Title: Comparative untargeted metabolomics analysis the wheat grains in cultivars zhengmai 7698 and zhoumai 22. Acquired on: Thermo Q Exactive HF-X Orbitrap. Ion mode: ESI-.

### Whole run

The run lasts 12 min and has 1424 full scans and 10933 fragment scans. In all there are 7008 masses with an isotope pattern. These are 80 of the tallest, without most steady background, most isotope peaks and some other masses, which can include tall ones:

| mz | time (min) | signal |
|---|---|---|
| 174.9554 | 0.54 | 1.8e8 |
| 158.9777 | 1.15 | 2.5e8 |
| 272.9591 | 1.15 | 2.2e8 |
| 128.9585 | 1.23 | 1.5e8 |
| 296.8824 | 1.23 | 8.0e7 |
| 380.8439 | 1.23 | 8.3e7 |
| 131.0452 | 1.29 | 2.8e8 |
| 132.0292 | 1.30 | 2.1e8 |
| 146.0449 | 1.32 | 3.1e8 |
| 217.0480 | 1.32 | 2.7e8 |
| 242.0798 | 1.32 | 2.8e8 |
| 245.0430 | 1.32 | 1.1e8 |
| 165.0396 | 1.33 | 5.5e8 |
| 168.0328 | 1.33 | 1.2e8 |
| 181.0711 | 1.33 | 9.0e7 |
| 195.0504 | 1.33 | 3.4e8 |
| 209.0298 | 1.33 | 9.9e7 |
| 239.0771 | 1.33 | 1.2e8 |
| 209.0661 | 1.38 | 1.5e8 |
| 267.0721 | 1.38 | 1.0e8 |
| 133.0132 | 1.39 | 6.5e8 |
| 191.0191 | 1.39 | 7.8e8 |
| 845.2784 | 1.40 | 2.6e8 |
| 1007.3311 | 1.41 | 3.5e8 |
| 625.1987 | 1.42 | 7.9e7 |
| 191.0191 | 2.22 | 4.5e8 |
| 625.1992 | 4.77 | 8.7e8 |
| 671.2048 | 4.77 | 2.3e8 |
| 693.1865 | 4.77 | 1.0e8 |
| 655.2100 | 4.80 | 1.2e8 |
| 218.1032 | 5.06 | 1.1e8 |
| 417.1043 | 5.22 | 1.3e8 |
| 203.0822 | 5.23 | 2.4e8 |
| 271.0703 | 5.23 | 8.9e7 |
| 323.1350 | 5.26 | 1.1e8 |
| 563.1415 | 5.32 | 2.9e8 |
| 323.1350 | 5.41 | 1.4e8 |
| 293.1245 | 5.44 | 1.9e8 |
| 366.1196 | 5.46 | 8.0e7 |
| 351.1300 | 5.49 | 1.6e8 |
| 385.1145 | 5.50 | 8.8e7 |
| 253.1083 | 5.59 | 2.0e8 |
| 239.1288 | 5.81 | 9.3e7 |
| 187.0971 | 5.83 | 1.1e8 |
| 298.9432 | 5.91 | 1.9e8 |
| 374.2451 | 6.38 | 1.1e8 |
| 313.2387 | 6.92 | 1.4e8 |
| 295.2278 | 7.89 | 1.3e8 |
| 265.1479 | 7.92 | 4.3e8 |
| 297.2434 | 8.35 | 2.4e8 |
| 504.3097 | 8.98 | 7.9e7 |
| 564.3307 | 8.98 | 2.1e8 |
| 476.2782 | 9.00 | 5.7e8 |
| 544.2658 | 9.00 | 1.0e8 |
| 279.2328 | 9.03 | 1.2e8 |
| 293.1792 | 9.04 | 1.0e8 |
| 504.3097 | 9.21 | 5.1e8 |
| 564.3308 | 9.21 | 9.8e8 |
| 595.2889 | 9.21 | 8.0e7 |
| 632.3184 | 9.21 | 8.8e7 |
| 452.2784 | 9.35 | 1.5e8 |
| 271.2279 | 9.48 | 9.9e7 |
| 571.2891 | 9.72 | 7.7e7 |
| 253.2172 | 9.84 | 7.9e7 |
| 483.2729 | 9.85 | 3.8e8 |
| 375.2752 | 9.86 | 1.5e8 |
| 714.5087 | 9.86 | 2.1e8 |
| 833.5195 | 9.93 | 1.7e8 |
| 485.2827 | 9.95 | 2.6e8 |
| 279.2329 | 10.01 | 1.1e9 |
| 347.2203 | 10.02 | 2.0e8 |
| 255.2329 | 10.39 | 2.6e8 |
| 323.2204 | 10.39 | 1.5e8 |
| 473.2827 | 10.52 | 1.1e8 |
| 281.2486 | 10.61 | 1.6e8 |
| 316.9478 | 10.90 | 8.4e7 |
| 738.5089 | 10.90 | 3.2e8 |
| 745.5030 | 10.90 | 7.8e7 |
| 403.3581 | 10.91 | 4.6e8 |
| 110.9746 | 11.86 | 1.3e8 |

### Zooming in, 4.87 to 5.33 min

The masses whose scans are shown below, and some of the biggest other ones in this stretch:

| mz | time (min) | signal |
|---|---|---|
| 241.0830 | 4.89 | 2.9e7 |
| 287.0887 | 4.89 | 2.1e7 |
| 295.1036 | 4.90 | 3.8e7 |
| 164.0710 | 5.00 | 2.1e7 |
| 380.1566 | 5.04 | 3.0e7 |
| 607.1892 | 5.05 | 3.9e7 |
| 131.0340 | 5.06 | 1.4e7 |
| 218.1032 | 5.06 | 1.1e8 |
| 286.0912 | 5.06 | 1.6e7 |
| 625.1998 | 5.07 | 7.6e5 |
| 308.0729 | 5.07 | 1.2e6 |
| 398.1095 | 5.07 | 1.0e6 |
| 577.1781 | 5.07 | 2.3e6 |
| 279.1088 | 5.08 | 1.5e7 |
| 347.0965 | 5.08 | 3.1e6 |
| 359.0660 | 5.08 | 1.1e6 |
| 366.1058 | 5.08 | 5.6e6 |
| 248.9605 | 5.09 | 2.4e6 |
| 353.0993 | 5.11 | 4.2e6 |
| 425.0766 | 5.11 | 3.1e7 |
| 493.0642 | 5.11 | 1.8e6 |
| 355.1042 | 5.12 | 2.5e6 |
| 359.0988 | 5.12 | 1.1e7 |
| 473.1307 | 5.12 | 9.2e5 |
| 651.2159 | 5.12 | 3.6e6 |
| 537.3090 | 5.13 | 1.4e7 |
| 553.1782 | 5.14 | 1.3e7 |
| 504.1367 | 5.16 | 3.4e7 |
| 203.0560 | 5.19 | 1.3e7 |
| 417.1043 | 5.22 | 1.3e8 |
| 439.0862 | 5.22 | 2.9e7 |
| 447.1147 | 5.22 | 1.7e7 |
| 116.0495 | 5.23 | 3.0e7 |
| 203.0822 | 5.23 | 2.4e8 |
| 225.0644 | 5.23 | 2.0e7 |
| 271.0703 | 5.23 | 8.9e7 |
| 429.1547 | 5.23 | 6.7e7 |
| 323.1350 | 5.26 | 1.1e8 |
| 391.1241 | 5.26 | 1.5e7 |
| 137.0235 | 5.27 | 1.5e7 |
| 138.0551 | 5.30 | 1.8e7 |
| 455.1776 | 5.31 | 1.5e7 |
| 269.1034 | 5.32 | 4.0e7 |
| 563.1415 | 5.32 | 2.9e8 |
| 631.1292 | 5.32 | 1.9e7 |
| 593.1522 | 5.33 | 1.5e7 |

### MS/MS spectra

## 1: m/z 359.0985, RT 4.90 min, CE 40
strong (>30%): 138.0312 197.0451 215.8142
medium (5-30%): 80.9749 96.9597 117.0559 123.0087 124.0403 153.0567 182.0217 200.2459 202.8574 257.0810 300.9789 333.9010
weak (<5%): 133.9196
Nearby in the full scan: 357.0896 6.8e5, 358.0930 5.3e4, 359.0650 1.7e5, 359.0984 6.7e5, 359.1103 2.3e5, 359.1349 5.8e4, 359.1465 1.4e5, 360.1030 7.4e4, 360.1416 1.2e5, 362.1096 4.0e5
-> The ion is C15H19O10-. Estimated probability 0.97.
Annotated peaks: m/z 117.0559 C5H9O3-; m/z 138.0312 C7H6O3-•; m/z 182.0217 C8H6O5-•; m/z 197.0451 C9H9O5-

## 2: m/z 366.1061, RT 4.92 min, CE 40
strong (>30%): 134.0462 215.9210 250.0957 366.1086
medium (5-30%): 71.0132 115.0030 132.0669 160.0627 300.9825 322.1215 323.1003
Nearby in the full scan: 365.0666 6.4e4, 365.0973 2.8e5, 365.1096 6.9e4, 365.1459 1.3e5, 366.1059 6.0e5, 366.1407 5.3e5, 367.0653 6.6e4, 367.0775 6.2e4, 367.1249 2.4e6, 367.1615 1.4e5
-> Formula: undetermined. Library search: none.

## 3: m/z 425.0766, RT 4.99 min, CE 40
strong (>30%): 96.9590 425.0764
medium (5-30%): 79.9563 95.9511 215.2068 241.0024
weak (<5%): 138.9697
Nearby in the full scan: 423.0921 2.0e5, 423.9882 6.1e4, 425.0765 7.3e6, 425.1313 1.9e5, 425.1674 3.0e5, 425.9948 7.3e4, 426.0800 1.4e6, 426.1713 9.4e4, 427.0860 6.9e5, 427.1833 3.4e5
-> Ranked ion formulas (unconfirmed): C16H17N4O8S-, score 0.19. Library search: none.

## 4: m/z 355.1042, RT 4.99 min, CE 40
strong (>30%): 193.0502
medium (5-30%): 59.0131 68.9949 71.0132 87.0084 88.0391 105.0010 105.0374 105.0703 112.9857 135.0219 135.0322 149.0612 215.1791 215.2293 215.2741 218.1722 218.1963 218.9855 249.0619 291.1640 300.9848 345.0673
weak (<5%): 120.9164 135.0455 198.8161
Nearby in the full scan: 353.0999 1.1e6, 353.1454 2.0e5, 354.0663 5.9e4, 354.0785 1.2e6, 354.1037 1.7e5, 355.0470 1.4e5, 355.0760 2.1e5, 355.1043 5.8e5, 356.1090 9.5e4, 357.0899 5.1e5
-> Likely formula C16H20O9 ([M-H]-, ion C16H19O9-).

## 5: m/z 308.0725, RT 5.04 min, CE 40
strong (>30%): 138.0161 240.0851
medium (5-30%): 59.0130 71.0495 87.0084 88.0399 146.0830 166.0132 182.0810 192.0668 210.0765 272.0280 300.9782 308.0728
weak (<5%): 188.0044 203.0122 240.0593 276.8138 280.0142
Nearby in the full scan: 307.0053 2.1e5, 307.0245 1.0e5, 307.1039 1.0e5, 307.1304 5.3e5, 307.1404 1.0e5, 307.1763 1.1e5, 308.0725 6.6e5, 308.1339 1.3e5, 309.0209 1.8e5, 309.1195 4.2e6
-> Formula: undetermined. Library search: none.

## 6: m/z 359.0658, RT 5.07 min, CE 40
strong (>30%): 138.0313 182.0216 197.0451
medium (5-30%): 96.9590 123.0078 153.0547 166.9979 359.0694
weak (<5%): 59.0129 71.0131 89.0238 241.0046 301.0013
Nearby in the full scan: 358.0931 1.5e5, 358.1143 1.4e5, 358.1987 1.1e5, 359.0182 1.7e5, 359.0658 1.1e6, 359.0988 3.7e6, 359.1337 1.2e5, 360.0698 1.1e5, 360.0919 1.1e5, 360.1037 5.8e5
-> Ranked ion formulas (unconfirmed): C13H16N2O8P-, score 0.28; C12H15N4O7S-, score 0.11. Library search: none. The spectrum may be mixed.

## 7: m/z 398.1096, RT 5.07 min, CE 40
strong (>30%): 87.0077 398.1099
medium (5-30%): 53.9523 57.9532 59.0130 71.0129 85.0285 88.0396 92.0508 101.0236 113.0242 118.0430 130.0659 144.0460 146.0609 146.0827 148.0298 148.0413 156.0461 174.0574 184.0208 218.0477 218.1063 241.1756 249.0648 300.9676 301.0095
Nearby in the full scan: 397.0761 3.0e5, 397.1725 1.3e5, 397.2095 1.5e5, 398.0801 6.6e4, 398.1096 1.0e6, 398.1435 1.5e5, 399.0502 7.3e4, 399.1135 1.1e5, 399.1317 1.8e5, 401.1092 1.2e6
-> Formula: undetermined. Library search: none.

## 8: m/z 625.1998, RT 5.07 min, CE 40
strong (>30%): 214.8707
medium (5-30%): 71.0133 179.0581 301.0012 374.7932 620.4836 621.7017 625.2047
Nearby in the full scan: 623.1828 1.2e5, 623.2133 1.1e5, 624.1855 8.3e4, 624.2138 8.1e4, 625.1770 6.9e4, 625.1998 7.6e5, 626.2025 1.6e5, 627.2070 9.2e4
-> The ion is C25H37O18-. This scan alone may not settle the call. Some main peaks are unassigned, so the spectrum may be mixed.

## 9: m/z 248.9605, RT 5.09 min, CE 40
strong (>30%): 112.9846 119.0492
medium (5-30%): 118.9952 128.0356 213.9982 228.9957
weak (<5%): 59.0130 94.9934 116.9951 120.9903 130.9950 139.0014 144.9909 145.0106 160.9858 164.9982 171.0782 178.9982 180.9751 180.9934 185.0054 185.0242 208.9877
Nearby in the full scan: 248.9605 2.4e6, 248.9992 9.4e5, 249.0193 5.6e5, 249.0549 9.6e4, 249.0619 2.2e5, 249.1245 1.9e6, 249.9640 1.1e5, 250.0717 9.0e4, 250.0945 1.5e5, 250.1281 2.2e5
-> Probably not a sample metabolite as such: salt cluster ion, C4H4O8Na3-. Estimated probability 0.96. The spectrum may be mixed.

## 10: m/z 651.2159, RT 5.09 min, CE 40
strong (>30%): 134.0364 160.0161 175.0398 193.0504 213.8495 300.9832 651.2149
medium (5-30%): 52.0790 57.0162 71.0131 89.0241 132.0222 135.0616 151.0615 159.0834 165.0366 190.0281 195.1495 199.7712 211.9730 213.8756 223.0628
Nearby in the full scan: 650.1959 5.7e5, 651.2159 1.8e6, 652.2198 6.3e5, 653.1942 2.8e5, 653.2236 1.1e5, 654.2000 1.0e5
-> Formula: undetermined. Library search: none.

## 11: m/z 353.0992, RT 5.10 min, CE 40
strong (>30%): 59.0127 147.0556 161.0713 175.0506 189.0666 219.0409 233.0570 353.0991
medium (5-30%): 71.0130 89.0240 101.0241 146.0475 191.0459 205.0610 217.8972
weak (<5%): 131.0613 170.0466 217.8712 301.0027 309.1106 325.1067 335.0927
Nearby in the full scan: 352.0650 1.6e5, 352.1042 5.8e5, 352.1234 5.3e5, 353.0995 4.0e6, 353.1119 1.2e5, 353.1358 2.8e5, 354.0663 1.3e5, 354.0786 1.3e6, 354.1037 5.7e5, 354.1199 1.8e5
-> Losses from the precursor: C6H10O5 to 191.0459. Formula: undetermined. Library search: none.

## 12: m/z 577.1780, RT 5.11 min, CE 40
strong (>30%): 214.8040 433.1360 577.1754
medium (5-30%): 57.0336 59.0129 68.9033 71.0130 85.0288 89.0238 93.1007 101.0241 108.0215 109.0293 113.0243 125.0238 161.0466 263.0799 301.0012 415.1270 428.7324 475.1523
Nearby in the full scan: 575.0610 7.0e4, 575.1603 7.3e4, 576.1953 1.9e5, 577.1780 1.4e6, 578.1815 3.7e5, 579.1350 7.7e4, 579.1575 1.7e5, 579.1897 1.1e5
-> Ion formula probably C24H33O16-.

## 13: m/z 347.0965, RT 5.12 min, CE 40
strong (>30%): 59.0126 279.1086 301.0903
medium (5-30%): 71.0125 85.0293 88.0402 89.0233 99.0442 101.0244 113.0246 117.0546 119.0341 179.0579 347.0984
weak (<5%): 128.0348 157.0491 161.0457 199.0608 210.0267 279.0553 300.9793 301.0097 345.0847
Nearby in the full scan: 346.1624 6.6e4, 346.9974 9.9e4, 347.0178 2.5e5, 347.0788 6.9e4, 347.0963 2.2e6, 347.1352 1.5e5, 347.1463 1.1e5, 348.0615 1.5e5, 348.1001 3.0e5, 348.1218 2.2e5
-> Ion formula probably C12H20NaO10-. Another ion of the same compound would help confirm this. Estimated probability 0.87.
Annotated peaks: m/z 59.0126 C2H3O2-; m/z 71.0125 C3H3O2-; m/z 85.0293 C4H5O2-; m/z 89.0233 C3H5O3-; m/z 99.0442 C5H7O2-; m/z 101.0244 C4H5O3-; m/z 113.0246 C5H5O3-; m/z 117.0546 C5H9O3-; m/z 119.0341 C4H7O4-; m/z 157.0491 C7H9O4-; m/z 199.0608 C9H11O5-

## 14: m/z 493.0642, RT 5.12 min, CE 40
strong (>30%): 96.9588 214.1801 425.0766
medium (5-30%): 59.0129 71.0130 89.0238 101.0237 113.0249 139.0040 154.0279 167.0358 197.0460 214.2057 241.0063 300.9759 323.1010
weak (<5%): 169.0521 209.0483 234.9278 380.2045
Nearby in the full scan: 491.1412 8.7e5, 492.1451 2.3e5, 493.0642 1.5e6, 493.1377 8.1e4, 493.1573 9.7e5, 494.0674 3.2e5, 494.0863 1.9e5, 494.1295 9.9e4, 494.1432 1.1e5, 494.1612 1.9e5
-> Formula: undetermined. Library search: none.

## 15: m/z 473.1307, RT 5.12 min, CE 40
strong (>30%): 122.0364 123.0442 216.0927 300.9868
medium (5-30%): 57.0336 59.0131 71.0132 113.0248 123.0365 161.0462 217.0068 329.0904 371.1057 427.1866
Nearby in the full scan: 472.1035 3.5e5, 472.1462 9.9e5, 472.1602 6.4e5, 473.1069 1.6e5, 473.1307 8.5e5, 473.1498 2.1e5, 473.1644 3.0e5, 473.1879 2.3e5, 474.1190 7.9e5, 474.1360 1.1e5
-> Formula: undetermined. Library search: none. The spectrum may be mixed.

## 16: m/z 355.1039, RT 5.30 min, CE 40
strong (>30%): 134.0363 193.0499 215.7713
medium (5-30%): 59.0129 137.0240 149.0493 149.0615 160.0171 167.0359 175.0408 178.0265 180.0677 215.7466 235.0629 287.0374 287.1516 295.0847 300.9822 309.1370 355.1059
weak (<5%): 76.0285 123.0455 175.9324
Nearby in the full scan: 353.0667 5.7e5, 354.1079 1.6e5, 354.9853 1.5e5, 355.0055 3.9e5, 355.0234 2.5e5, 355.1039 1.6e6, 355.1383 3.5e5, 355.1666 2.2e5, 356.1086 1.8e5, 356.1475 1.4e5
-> The ion is C16H19O9-. This scan alone may not settle the call. Estimated probability 0.96.
Annotated peaks: m/z 59.0129 C2H3O2-; m/z 134.0363 C8H6O2-•; m/z 137.0240 C7H5O3-; m/z 178.0265 C9H6O4-•; m/z 193.0499 C10H9O4-

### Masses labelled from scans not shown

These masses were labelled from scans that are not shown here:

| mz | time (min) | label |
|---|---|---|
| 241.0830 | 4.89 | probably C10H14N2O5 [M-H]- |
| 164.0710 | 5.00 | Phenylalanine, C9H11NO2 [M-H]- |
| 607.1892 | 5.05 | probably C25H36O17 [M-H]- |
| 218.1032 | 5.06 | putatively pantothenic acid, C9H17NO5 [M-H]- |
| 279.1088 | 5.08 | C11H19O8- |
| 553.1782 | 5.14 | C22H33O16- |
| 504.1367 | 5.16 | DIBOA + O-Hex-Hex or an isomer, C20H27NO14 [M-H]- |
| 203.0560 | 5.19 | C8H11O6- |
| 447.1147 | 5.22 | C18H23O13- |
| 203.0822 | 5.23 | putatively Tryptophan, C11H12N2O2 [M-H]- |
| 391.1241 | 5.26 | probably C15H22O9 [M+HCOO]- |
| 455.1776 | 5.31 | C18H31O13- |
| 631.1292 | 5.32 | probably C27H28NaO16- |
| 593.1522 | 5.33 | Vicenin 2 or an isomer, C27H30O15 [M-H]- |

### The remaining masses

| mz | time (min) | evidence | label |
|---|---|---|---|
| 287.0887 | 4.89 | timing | probably [M+HCOO]- of the molecule that gives 241.0830 (C10H14N2O5) |
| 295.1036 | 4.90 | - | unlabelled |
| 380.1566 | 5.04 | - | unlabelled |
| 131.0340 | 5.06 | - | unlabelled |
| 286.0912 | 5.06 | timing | probably [M-H+HCOONa]- of the molecule that gives 218.1032 (putatively pantothenic acid) |
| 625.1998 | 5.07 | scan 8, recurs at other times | probably C25H37O18- (the spectrum may be mixed) (perhaps background, or a peak's tail) |
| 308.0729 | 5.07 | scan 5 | unlabelled |
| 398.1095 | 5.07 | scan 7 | unlabelled |
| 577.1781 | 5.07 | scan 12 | tentatively C24H33O16- |
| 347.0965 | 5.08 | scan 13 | tentatively C12H20NaO10- |
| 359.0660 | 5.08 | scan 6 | unlabelled |
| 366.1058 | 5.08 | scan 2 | unlabelled |
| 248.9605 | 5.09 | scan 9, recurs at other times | probably a salt cluster ion (perhaps background, or a peak's tail) |
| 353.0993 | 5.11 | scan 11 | unlabelled |
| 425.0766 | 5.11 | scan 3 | unlabelled |
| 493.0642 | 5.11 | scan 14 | unlabelled |
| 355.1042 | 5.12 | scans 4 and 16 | probably C16H20O9 [M-H]- |
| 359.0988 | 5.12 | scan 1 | C15H19O10- |
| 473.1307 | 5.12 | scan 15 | unlabelled |
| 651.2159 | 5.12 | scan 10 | unlabelled |
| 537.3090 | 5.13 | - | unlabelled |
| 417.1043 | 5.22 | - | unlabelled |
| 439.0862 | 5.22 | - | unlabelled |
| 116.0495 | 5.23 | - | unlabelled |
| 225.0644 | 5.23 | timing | probably [M+Na-2H]- of the molecule that gives 203.0822 (putatively Tryptophan) |
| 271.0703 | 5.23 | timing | probably [M-H+HCOONa]- of the molecule that gives 203.0822 (putatively Tryptophan) |
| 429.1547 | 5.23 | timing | probably [2M+Na-2H]- of the molecule that gives 203.0822 (putatively Tryptophan) |
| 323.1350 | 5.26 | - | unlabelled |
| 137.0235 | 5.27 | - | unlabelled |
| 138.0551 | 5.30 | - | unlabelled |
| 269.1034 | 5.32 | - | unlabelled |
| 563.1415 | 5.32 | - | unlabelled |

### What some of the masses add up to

- At 4.89 min, 2 masses probably come from one molecule, C10H14N2O5: 241.0830 [M-H]- and 287.0887 [M+HCOO]-.
- At 5.06 min, 2 masses probably come from one molecule, putatively pantothenic acid (C9H17NO5): 218.1032 [M-H]- and 286.0912 [M-H+HCOONa]-.
- At 5.23 min, 4 masses probably come from one molecule, putatively Tryptophan (C11H12N2O2): 203.0822 [M-H]-, 225.0644 [M+Na-2H]-, 271.0703 [M-H+HCOONa]- and 429.1547 [2M+Na-2H]-.